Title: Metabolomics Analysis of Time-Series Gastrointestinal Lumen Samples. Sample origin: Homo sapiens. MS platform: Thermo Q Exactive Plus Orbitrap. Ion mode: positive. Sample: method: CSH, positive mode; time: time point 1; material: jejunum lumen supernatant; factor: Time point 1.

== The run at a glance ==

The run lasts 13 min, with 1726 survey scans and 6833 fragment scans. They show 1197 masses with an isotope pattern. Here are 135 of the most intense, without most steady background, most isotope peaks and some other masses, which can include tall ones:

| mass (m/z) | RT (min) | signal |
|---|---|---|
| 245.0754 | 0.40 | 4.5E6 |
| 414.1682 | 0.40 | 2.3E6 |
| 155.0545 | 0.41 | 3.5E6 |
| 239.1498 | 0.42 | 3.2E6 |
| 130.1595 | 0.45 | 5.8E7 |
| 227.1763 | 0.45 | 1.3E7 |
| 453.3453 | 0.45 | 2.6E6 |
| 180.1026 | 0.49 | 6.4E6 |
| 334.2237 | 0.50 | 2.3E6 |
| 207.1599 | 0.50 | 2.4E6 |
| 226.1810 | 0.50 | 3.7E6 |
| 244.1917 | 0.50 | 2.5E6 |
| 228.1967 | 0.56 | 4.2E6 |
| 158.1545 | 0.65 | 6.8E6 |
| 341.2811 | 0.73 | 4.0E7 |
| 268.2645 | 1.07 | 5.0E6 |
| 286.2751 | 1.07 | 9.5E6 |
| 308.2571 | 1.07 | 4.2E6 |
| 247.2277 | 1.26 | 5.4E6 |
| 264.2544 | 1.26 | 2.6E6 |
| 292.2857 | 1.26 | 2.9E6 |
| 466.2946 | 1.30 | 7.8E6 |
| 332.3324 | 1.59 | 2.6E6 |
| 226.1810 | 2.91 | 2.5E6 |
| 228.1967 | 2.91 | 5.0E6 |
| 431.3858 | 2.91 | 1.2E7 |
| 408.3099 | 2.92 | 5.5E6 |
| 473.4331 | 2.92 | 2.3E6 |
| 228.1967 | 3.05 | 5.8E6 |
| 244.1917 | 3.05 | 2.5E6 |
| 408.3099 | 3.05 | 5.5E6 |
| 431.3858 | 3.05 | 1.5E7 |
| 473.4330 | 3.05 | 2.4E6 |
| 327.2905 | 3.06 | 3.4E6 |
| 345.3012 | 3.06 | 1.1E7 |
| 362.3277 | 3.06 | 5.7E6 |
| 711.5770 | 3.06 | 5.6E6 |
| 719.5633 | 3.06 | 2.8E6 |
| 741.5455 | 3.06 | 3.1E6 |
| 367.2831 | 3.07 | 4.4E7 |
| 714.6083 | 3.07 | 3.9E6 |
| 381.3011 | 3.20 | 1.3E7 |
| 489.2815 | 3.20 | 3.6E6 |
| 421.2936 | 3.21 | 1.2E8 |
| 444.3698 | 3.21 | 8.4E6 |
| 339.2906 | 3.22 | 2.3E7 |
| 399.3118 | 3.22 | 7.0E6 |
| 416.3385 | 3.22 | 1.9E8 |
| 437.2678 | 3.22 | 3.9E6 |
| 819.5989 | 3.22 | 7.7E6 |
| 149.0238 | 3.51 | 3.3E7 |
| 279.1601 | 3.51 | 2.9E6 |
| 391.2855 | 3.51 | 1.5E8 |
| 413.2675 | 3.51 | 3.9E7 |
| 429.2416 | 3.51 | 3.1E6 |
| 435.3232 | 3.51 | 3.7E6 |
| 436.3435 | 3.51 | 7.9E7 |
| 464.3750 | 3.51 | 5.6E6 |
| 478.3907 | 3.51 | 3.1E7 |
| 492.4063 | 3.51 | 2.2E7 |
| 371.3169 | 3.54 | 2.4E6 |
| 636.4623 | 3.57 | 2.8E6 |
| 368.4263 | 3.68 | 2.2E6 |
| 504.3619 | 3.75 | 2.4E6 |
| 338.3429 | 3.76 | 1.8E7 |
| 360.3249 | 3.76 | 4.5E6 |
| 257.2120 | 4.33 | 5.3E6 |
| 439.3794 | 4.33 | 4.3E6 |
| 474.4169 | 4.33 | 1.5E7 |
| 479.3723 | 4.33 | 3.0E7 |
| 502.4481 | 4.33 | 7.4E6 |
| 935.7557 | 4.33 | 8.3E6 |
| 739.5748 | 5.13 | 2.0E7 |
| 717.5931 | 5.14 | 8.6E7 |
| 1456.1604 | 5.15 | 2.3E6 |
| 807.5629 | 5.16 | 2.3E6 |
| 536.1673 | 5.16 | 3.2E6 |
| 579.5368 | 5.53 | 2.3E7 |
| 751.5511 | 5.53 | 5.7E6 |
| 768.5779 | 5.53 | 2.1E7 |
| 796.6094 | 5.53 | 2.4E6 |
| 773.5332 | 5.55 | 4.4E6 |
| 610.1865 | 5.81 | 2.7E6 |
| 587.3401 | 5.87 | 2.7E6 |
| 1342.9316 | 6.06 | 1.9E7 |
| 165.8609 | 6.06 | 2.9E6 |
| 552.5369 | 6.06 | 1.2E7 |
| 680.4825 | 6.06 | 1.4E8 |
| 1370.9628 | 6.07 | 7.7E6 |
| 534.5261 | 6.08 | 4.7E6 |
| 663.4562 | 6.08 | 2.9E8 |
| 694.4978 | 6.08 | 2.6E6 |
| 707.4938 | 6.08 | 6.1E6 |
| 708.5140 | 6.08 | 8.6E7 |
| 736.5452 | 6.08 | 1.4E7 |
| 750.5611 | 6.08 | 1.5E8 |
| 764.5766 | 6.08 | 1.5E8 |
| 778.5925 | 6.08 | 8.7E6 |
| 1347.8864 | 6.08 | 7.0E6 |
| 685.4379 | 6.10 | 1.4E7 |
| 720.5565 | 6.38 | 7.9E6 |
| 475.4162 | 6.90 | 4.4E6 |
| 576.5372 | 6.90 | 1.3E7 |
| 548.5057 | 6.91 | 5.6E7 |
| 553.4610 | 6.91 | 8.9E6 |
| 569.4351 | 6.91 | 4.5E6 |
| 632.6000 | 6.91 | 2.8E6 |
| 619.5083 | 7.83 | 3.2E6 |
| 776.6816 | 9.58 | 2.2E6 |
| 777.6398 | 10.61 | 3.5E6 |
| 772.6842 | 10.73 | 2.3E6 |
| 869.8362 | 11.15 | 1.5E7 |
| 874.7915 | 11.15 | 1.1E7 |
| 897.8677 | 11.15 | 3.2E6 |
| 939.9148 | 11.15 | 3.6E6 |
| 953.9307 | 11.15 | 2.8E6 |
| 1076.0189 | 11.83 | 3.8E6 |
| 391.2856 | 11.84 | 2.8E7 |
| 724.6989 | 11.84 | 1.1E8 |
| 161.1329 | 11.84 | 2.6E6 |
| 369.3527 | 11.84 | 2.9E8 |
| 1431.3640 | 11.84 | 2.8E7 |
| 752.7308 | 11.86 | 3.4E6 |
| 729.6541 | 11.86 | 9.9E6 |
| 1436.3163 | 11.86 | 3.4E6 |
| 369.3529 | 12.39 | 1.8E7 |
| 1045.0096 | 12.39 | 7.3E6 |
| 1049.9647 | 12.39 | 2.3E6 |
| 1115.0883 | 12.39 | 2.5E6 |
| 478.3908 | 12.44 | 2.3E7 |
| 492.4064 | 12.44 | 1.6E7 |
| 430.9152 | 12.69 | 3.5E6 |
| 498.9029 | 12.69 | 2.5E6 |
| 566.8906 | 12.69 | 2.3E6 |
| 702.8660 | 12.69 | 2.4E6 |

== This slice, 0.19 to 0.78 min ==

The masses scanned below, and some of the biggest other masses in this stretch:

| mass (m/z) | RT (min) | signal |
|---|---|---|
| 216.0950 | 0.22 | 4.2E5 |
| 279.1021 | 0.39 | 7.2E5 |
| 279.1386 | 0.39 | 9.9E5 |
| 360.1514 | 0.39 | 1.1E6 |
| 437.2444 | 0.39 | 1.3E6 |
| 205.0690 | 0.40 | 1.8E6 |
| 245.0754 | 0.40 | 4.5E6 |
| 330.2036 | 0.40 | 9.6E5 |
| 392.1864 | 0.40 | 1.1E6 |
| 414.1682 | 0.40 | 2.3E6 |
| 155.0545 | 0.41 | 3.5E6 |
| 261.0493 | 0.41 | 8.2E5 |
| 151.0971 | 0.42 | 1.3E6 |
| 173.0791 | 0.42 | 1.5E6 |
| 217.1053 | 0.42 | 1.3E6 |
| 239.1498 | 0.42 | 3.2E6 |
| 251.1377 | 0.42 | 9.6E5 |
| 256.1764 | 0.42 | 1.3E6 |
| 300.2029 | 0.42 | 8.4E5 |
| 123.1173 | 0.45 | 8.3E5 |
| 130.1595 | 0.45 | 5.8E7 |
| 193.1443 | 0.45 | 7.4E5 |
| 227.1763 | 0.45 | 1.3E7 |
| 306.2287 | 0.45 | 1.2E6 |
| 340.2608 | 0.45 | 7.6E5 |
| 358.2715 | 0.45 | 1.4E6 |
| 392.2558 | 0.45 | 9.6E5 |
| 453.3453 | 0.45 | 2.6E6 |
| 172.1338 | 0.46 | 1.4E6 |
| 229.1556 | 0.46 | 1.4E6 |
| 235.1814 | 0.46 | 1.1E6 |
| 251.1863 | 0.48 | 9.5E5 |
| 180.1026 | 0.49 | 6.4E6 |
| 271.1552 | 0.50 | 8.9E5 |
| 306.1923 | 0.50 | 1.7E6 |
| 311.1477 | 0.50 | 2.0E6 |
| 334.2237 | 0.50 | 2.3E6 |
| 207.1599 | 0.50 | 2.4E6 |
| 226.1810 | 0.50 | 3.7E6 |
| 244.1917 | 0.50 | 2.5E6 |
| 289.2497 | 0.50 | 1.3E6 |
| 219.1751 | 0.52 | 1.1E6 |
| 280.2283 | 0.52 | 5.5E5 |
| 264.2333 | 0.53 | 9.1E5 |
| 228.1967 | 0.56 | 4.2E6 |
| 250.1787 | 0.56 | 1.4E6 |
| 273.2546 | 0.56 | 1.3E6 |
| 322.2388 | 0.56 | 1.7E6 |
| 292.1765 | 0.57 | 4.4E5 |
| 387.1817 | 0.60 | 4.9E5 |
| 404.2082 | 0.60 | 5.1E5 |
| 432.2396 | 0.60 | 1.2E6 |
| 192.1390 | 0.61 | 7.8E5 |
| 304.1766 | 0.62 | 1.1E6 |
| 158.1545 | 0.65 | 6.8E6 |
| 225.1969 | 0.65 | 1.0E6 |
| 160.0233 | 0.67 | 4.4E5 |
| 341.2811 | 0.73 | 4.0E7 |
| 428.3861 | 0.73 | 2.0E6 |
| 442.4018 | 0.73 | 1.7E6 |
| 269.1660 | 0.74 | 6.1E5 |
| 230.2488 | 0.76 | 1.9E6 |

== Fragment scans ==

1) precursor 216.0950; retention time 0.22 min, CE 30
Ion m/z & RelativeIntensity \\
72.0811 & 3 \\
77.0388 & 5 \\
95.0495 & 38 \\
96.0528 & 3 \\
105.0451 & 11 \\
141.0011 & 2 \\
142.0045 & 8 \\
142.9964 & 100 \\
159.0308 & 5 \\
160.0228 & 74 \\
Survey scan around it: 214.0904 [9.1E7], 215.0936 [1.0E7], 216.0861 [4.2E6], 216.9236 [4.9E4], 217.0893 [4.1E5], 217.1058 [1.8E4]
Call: No confident match or formula. The spectrum may be mixed.

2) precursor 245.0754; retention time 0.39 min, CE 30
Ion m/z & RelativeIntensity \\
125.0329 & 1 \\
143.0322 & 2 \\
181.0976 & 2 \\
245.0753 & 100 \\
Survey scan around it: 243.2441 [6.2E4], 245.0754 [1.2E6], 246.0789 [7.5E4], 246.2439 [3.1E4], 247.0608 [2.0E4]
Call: Composition C7H14N2NaO6+; not identified further.
Annotated peaks:
  245.0753 = C7H14N2NaO6+ (precursor)
  143.0322 = C4H8NaO4+
  125.0329 = C3H6N2NaO2+

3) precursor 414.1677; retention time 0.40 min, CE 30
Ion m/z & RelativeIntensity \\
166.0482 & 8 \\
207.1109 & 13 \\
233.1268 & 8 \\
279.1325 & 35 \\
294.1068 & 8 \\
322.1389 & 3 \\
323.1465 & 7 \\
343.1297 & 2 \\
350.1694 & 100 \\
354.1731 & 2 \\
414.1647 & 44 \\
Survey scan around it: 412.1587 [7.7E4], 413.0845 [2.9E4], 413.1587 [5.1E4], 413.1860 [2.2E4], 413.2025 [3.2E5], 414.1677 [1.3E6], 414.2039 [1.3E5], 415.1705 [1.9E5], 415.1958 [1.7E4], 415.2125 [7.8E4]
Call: Ion formula probably C16H29N3NaO6S+.
Annotated peaks:
  414.1647 = C16H29N3NaO6S+ (precursor)
  350.1694 = C15H25N3NaO5+ (CH4OS lost)
  294.1068 = C11H17N3NaO5+
  279.1325 = C12H20N2NaO4+
  233.1268 = C11H18N2NaO2+
  207.1109 = C9H16N2NaO2+
  166.0482 = C6H9NNaO3+
Structure candidates for C16H29N3O6S [M+Na]+, most likely first:
  CCC(C)C(NC(=O)C(CCS(C)=O)NC(C)=O)C(=O)NC(C)C(=O)O (in silico) (0.07)
  CC(=O)NC(CCS(C)=O)C(=O)NC(CC(C)C)C(=O)NC(C)C(=O)O (in silico) (0.06)
  something else (0.87)

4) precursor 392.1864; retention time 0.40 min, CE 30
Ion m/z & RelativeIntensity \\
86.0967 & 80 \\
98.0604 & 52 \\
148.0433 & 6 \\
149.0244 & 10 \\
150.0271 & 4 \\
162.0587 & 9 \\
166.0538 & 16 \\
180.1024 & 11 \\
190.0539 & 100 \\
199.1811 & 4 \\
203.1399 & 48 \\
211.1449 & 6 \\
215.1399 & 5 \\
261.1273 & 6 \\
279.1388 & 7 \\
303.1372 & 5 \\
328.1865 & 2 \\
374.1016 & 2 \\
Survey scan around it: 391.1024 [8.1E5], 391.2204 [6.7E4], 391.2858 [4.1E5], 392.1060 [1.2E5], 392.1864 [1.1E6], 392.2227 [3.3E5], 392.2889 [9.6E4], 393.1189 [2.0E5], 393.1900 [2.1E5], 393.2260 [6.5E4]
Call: Likely formula C16H29N3O6S ([M+H]+, ion C16H30N3O6S+). Class: Polypeptides.
Annotated peaks:
  279.1388 = C11H23N2O4S+
  261.1273 = C11H21N2O3S+
  215.1399 = C10H19N2O3+
  211.1449 = C11H19N2O2+
  203.1399 = C9H19N2O3+
  199.1811 = C11H23N2O+
  190.0539 = C7H12NO3S+
  180.1024 = C10H14NO2+
  166.0538 = C5H12NO3S+
  162.0587 = C6H12NO2S+
  149.0244 = C8H5O3+
  148.0433 = C5H10NO2S+
  98.0604 = C5H8NO+
  86.0967 = C5H12N+
Structure candidates for C16H29N3O6S [M+H]+, most likely first:
  CCC(C)C(NC(=O)C(CCS(C)=O)NC(C)=O)C(=O)NC(C)C(=O)O (in silico) (0.12)
  CC(=O)NC(CCS(C)=O)C(=O)NC(CC(C)C)C(=O)NC(C)C(=O)O (in silico) (0.04)
  something else (0.84)

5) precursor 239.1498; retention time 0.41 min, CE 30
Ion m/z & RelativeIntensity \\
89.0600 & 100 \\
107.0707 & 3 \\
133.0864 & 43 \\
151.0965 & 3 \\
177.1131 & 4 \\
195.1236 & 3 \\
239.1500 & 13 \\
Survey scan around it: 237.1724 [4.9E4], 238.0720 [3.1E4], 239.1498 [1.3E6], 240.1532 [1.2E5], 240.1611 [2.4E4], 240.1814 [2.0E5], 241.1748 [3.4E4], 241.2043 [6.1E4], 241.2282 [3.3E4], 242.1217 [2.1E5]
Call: Composition C10H23O6+; not identified further. Class: Organooxygen compounds.
Annotated peaks:
  239.1500 = C10H23O6+ (precursor)
  177.1131 = C8H17O4+ (C2H6O2 lost)
  133.0864 = C6H13O3+
  89.0600 = C4H9O2+

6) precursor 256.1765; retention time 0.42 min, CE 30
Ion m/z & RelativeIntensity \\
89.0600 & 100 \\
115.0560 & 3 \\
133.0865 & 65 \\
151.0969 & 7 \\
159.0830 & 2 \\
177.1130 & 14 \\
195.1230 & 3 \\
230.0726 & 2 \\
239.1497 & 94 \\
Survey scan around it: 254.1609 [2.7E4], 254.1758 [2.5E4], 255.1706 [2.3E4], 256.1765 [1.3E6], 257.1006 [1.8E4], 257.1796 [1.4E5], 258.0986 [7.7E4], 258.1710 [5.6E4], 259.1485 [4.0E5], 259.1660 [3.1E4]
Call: [M+NH4]+ of C10H22O6: pentaethylene glycol, OCCOCCOCCOCCOCCO. Class: Organooxygen compounds.
Annotated peaks:
  239.1497 = C10H23O6+ (NH3 lost)
  177.1130 = C8H17O4+ from *CCOCCOCCOCCO
  151.0969 = C6H15O4+ from *OCCOCCOCCO
  133.0865 = C6H13O3+ from *CCOCCOCCO
  89.0600 = C4H9O2+ from *CCOCCO
Structure candidates for C10H22O6 [M+NH4]+, most likely first:
  pentaethylene glycol, OCCOCCOCCOCCOCCO (0.91)
  something else (0.09)

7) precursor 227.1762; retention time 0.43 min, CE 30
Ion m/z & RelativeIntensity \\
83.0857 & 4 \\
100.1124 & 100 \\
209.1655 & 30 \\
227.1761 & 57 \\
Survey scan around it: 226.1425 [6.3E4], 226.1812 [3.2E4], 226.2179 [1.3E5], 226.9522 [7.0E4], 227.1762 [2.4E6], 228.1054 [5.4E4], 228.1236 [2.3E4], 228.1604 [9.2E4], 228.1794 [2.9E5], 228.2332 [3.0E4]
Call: Composition C12H23N2O2+; not identified further.
Annotated peaks:
  227.1761 = C12H23N2O2+ (precursor)
  209.1655 = C12H21N2O+ (H2O lost)
  100.1124 = C6H14N+

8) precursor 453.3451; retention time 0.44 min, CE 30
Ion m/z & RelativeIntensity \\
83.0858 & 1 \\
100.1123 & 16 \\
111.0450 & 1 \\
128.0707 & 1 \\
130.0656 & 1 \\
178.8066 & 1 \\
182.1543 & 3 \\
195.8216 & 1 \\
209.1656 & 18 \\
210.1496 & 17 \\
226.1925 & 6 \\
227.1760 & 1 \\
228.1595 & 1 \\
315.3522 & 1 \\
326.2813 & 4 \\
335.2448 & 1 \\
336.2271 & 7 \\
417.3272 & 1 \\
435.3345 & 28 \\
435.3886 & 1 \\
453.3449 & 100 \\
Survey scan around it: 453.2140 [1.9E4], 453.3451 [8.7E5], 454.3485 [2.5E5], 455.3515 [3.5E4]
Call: Composition C24H45N4O4+; not identified further. Class: Lactams.
Annotated peaks:
  453.3449 = C24H45N4O4+ (precursor)
  435.3345 = C24H43N4O3+ (H2O lost)
  335.2448 = C18H31N4O2+
  326.2813 = C18H36N3O2+
  226.1925 = C12H24N3O+
  210.1496 = C12H20NO2+
  209.1656 = C12H21N2O+
  182.1543 = C11H20NO+
  100.1123 = C6H14N+

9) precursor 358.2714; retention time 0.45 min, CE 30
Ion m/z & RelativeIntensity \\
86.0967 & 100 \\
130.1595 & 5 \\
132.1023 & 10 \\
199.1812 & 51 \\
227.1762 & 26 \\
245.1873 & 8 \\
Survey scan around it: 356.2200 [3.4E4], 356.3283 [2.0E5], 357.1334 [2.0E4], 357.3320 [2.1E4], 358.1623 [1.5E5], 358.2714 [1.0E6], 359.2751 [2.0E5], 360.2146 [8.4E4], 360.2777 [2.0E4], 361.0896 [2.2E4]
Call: Likely formula C18H35N3O4 ([M+H]+, ion C18H36N3O4+).
Annotated peaks:
  245.1873 = C12H25N2O3+
  227.1762 = C12H23N2O2+
  199.1812 = C11H23N2O+
  132.1023 = C6H14NO2+
  130.1595 = C8H20N+
  86.0967 = C5H12N+
Structure candidates for C18H35N3O4 [M+H]+, most likely first:
  Leu-leu-leu, CC(C)CC(N)C(=O)NC(CC(C)C)C(=O)NC(CC(C)C)C(=O)O (0.15)
  Ile-Ile-Ile, CCC(C)C(N)C(=O)NC(C(=O)NC(C(=O)O)C(C)CC)C(C)CC (0.04)
  something else (0.81)

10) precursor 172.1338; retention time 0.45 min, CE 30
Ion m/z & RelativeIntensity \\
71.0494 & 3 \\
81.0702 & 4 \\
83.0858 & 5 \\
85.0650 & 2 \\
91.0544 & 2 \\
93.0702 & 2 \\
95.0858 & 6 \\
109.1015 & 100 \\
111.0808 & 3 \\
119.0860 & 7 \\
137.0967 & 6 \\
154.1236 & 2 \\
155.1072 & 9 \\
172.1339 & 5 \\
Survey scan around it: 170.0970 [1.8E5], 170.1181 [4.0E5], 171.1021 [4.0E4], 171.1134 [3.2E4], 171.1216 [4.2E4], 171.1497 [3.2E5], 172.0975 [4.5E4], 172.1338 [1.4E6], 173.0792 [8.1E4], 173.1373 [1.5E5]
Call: Likely formula C9H14O2 ([M+NH4]+, ion C9H18NO2+).
Annotated peaks:
  172.1339 = C9H18NO2+ (precursor)
  155.1072 = C9H15O2+ (NH3 lost)
  137.0967 = C9H13O+ (H2O + NH3 lost)
  119.0860 = C9H11+ (2 H2O + NH3 lost)
  109.1015 = C8H13+ (CH5NO2 lost)
  95.0858 = C7H11+ (C2H7NO2 lost)
  83.0858 = C6H11+ (C3H7NO2 lost)

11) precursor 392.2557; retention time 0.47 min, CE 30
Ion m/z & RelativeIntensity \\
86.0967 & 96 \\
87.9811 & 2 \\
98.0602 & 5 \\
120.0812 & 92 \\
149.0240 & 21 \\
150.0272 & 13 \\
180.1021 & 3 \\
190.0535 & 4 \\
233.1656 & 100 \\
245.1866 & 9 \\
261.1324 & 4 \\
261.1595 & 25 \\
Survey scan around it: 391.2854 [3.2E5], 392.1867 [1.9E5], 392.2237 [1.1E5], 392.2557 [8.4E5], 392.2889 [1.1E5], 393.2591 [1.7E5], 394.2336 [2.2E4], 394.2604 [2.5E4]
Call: Tentatively Phe-Leu-Ile, CCC(C)C(NC(=O)C(CC(C)C)NC(=O)C(N)Cc1ccccc1)C(=O)O or a related isomer (C21H33N3O4, [M+H]+). Class: Polypeptides.
Annotated peaks:
  245.1866 = C12H25N2O3+
  233.1656 = C14H21N2O+
  149.0240 = C8H5O3+
  120.0812 = C8H10N+
  98.0602 = C5H8NO+
  86.0967 = C5H12N+

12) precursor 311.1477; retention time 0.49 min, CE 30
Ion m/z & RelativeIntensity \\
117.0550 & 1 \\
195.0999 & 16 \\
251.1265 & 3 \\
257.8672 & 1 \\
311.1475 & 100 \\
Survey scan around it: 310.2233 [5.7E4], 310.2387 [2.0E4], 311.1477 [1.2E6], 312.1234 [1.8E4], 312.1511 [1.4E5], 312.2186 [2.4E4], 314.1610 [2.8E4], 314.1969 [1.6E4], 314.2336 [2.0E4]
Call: Composition C14H24NaO6+; not identified further.
Annotated peaks:
  311.1475 = C14H24NaO6+ (precursor)
  251.1265 = C12H20NaO4+ (C2H4O2 lost)
  195.0999 = C9H16NaO3+
  117.0550 = C5H9O3+

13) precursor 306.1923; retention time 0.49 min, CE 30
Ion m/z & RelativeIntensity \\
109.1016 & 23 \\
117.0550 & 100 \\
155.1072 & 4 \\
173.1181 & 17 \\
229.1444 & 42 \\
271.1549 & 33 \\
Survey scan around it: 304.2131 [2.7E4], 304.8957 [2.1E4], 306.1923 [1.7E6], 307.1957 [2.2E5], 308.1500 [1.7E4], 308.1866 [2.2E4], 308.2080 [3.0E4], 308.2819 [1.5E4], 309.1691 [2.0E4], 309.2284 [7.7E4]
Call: Composition C14H28NO6+; not identified further.
Annotated peaks:
  271.1549 = C14H23O5+ (H2O + NH3 lost)
  229.1444 = C12H21O4+ (C2H7NO2 lost)
  173.1181 = C9H17O3+
  155.1072 = C9H15O2+
  117.0550 = C5H9O3+
  109.1016 = C8H13+

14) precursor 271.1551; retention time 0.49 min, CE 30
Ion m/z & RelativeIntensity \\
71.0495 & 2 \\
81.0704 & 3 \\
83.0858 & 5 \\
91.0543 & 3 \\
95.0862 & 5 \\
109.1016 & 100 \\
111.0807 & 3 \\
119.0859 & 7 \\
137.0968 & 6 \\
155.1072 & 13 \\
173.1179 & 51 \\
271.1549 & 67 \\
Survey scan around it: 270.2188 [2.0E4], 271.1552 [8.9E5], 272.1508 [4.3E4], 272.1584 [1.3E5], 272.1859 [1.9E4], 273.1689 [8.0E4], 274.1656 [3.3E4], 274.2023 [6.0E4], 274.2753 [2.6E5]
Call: Elutes with scan 13, and together they fit one molecule, C14H24O6, as [M+NH4]+ there and [M+H-H2O]+ here. So this ion is probably C14H23O5+.
Annotated peaks:
  271.1549 = C14H23O5+ (precursor)
  173.1179 = C9H17O3+ (C5H6O2 lost)
  155.1072 = C9H15O2+
  137.0968 = C9H13O+
  119.0859 = C9H11+
  109.1016 = C8H13+
  95.0862 = C7H11+
  83.0858 = C6H11+

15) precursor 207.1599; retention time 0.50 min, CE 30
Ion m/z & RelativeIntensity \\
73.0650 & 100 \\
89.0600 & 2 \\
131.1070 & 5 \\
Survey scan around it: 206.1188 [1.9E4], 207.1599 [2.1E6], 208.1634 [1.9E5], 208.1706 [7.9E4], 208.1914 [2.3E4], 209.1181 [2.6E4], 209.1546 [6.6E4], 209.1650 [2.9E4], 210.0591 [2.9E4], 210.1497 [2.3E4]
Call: Likely formula C10H22O4 ([M+H]+, ion C10H23O4+). Class: Organooxygen compounds.
Annotated peaks:
  131.1070 = C7H15O2+ (C3H8O2 lost)
  73.0650 = C4H9O+
Structure candidates for C10H22O4 [M+H]+, most likely first:
  COCC(C)OCC(C)OCC(C)O (0.08)
  3-[3-(3-methoxypropoxy)propoxy]propan-1-ol, COCCCOCCCOCCCO (0.06)
  something else (0.86)

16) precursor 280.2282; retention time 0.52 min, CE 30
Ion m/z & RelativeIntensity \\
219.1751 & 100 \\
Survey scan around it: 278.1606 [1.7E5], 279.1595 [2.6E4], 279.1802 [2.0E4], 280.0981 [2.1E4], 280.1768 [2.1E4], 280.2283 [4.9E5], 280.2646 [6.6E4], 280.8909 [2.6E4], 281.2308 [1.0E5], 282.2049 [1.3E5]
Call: Composition C17H30NO2+; not identified further. Class: Benzene and substituted derivatives.
Annotated peaks:
  219.1751 = C15H23O+ (C2H7NO lost)

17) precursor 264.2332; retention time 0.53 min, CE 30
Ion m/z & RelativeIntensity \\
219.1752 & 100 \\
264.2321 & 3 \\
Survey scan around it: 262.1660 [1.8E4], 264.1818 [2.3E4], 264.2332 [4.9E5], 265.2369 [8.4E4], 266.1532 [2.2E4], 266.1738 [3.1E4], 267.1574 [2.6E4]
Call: Composition C17H30NO+; not identified further. Class: Benzene and substituted derivatives.
Annotated peaks:
  264.2321 = C17H30NO+ (precursor)
  219.1752 = C15H23O+ (C2H7N lost)

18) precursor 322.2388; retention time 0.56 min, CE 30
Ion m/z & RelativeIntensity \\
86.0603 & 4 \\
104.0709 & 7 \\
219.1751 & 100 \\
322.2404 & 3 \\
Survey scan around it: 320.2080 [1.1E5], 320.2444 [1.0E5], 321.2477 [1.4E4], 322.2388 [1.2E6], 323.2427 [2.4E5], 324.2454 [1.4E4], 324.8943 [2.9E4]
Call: Composition C19H32NO3+; not identified further.
Annotated peaks:
  322.2404 = C19H32NO3+ (precursor)
  219.1751 = C15H23O+
  104.0709 = C4H10NO2+
  86.0603 = C4H8NO+

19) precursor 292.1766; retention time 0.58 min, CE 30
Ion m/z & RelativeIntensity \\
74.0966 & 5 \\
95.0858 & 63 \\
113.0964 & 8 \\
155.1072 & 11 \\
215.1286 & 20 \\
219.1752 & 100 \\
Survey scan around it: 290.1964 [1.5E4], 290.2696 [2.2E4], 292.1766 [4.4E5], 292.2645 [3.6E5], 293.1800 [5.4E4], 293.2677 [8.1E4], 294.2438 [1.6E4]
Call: Low-mass fragments fit 155.1072 C9H15O2+, 113.0964 C7H13O+, 95.0858 C7H11+.

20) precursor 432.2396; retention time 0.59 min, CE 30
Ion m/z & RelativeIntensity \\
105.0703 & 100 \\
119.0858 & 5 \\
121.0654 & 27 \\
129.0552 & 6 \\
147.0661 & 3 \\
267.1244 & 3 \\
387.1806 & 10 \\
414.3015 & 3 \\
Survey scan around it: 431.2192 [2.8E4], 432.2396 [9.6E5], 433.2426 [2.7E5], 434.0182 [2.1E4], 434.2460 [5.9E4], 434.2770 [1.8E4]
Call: Ion formula probably C24H34NO6+.
Annotated peaks:
  387.1806 = C22H27O6+ (C2H7N lost)
  129.0552 = C6H9O3+
  121.0654 = C8H9O+
  119.0858 = C9H11+
  105.0703 = C8H9+

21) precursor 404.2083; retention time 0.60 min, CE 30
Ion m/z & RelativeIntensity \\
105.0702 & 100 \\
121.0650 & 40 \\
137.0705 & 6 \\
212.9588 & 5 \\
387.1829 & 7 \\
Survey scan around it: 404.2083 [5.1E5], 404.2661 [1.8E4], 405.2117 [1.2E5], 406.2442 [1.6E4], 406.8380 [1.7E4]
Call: Likely formula C22H26O6 ([M+NH4]+, ion C22H30NO6+).
Annotated peaks:
  121.0650 = C8H9O+
  105.0702 = C8H9+
Structure candidates for C22H26O6 [M+NH4]+, most likely first:
  Cc1ccc(C2OC3COC(c4ccc(C)cc4)OC3C(C(O)CO)O2)cc1 (0.14)
  something else (0.86)

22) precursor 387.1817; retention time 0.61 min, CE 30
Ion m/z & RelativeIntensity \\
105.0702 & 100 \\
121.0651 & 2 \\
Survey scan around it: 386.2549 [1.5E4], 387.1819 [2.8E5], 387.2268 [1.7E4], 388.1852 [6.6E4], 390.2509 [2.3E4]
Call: Comes out with scan 21, and the two masses fit one molecule, C22H26O6, as [M+NH4]+ there and [M+H]+ here. Tentatively Cc1ccc(C2OC3COC(c4ccc(C)cc4)OC3C(C(O)CO)O2)cc1 (C22H26O6, [M+H]+).
Annotated peaks:
  105.0702 = C8H9+
Structure candidates for C22H26O6 [M+H]+, most likely first:
  Cc1ccc(C2OC3COC(c4ccc(C)cc4)OC3C(C(O)CO)O2)cc1 (0.66)
  Cc1ccccc1C1OC2COC(c3ccccc3C)OC2C(C(O)CO)O1 (0.03)
  something else (0.31)

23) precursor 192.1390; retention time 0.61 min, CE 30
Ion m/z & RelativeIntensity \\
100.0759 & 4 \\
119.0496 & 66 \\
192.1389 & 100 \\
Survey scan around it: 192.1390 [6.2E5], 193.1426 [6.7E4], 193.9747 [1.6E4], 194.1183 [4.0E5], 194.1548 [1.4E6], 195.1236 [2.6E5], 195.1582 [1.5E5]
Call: Composition C12H18NO+; not identified further. Class: Benzene and substituted derivatives.
Annotated peaks:
  192.1389 = C12H18NO+ (precursor)
  119.0496 = C8H7O+ (C4H11N lost)
  100.0759 = C5H10NO+ (C7H8 lost)

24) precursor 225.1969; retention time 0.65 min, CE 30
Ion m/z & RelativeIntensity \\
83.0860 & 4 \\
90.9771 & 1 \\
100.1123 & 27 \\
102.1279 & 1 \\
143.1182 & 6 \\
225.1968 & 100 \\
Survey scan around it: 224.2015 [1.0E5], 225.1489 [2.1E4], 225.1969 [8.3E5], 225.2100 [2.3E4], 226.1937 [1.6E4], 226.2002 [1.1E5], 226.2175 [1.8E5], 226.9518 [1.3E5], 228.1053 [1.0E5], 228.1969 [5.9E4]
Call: [M+H]+ of C13H24N2O: Dicyclohexylurea, O=C(NC1CCCCC1)NC1CCCCC1. Class: Organic carbonic acids and derivatives.
Annotated peaks:
  225.1968 = C13H25N2O+ (precursor)
  143.1182 = C7H15N2O+ from *NC(=O)NC1CCCCC1
  102.1279 = C6H16N+
  100.1123 = C6H14N+ from *NC1CCCCC1
  83.0860 = C6H11+ from *C1CCCCC1
Structure candidates for C13H24N2O [M+H]+, most likely first:
  Dicyclohexylurea, O=C(NC1CCCCC1)NC1CCCCC1 (0.98)
  something else (0.02)

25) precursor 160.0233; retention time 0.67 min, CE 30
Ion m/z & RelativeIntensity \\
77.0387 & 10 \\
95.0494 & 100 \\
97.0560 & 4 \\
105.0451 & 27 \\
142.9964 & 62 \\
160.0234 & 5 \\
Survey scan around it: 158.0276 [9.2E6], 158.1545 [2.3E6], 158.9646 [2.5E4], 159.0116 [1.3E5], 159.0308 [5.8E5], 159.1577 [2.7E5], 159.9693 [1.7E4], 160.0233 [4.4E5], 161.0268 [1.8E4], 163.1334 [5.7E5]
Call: The ion is best explained as C6H7FNOS+.
Annotated peaks:
  160.0234 = C6H7FNOS+ (precursor)
  142.9964 = C6H4FOS+ (NH3 lost)
  95.0494 = C6H7O+ (FNS lost)
  77.0387 = C6H5+ (H2FNOS lost)

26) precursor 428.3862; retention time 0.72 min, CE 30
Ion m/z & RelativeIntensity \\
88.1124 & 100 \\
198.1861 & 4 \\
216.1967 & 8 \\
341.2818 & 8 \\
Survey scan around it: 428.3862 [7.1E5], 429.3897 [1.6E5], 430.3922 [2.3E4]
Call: Ion C24H50N3O3+; neutral C24H49N3O3, RDBE 2; structure open.
Annotated peaks:
  341.2818 = C19H37N2O3+ (C5H13N lost)
  216.1967 = C12H26NO2+
  88.1124 = C5H14N+

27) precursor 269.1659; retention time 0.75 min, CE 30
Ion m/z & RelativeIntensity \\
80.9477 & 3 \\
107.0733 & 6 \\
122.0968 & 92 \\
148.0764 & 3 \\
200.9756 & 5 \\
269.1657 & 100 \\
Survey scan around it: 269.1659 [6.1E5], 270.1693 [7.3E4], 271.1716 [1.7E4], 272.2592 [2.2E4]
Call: Likely formula C17H20N2O ([M+H]+, ion C17H21N2O+). Class: Benzene and substituted derivatives.
Annotated peaks:
  269.1657 = C17H21N2O+ (precursor)
  122.0968 = C8H12N+

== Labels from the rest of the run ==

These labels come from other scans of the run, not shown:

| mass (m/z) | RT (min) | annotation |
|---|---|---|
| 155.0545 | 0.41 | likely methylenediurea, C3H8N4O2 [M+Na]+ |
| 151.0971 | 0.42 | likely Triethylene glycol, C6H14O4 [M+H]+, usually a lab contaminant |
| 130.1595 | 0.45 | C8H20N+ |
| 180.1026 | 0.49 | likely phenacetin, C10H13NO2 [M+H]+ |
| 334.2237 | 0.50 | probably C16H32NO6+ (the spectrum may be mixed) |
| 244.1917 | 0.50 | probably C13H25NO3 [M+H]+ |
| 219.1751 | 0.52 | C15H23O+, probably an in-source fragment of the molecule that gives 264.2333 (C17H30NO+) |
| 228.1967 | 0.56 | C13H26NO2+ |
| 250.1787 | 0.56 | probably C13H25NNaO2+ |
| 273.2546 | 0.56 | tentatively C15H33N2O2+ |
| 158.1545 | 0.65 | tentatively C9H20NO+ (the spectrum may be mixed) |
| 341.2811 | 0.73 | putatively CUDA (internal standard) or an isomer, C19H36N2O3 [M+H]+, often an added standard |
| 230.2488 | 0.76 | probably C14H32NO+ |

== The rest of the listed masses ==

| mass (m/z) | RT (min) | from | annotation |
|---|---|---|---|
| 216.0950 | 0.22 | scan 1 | no label |
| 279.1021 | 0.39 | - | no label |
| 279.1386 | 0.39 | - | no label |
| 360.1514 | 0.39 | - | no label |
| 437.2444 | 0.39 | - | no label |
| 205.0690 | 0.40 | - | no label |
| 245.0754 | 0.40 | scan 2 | C7H14N2NaO6+ |
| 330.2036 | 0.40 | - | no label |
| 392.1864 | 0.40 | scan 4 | probably C16H29N3O6S [M+H]+ |
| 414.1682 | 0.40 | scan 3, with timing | probably [M+Na]+ of the molecule that gives 392.1864 (C16H29N3O6S) |
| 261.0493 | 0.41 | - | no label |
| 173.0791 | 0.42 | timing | probably [M+Na]+ of the molecule that gives 151.0971 (likely Triethylene glycol), usually a lab contaminant |
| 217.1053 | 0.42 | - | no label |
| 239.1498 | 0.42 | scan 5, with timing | probably [M+H]+ of the molecule that gives 256.1764 (pentaethylene glycol), usually a lab contaminant |
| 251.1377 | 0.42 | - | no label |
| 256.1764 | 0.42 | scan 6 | pentaethylene glycol, C10H22O6 [M+NH4]+, usually a lab contaminant |
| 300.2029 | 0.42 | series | likely an ethoxylated polymer, one of a series with steps of C2H4O |
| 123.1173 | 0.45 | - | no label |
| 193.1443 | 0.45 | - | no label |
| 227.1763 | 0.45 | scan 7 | C12H23N2O2+ |
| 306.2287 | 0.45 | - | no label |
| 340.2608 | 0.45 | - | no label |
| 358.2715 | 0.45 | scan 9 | probably C18H35N3O4 [M+H]+ |
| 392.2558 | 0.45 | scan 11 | tentatively Phe-Leu-Ile or an isomer, C21H33N3O4 [M+H]+ |
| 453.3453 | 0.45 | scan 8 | C24H45N4O4+ |
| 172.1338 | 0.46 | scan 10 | probably C9H14O2 [M+NH4]+ |
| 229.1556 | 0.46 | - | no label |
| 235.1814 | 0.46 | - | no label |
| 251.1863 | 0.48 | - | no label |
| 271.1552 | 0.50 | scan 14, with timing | probably [M+H-H2O]+ of the molecule that gives 306.1923 (C14H24O6) |
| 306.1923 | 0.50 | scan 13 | C14H28NO6+, which with 311.1477 and 271.1552 fits [M+NH4]+ of C14H24O6 |
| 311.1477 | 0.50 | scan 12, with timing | probably [M+Na]+ of the molecule that gives 306.1923 (C14H24O6) |
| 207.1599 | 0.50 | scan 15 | probably C10H22O4 [M+H]+ |
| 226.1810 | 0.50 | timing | probably [M+H-H2O]+ of the molecule that gives 244.1917 (C13H25NO3) |
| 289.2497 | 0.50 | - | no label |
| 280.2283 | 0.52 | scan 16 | C17H30NO2+ |
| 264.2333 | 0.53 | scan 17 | C17H30NO+ |
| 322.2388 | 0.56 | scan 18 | C19H32NO3+ |
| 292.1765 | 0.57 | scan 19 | no label |
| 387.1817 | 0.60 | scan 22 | tentatively Cc1ccc(C2OC3COC(c4ccc(C)cc4)OC3C(C(O)CO)O2)cc1, C22H26O6 [M+H]+ |
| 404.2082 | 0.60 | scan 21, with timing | probably [M+NH4]+ of the molecule that gives 387.1817 (C22H26O6) |
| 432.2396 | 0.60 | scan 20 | tentatively C24H34NO6+ |
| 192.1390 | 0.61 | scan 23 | C12H18NO+ |
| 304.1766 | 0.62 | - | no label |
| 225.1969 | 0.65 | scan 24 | Dicyclohexylurea, C13H24N2O [M+H]+, usually a lab contaminant |
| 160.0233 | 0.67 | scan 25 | C6H7FNOS+ |
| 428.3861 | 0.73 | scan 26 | C24H50N3O3+ |
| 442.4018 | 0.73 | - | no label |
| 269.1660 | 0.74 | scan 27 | probably C17H20N2O [M+H]+ |

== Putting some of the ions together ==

- At 0.40 min, 2 masses probably come from one molecule, C16H29N3O6S: 392.1864 [M+H]+ and 414.1682 [M+Na]+.
- At 0.42 min, 2 masses probably come from one molecule, pentaethylene glycol (C10H22O6), usually a lab contaminant: 256.1764 [M+NH4]+ and 239.1498 [M+H]+.
- At 0.42 min, 2 masses probably come from one molecule, likely Triethylene glycol (C6H14O4), usually a lab contaminant: 151.0971 [M+H]+ and 173.0791 [M+Na]+.
- At 0.50 min, 3 masses probably come from one molecule, C14H24O6: 306.1923 [M+NH4]+, 311.1477 [M+Na]+ and 271.1552 [M+H-H2O]+.
- At 0.50 min, 2 masses probably come from one molecule, C13H25NO3: 244.1917 [M+H]+ and 226.1810 [M+H-H2O]+.
- At 0.60 min, 2 masses probably come from one molecule, tentatively Cc1ccc(C2OC3COC(c4ccc(C)cc4)OC3C(C(O)CO)O2)cc1 (C22H26O6): 387.1817 [M+H]+ and 404.2082 [M+NH4]+.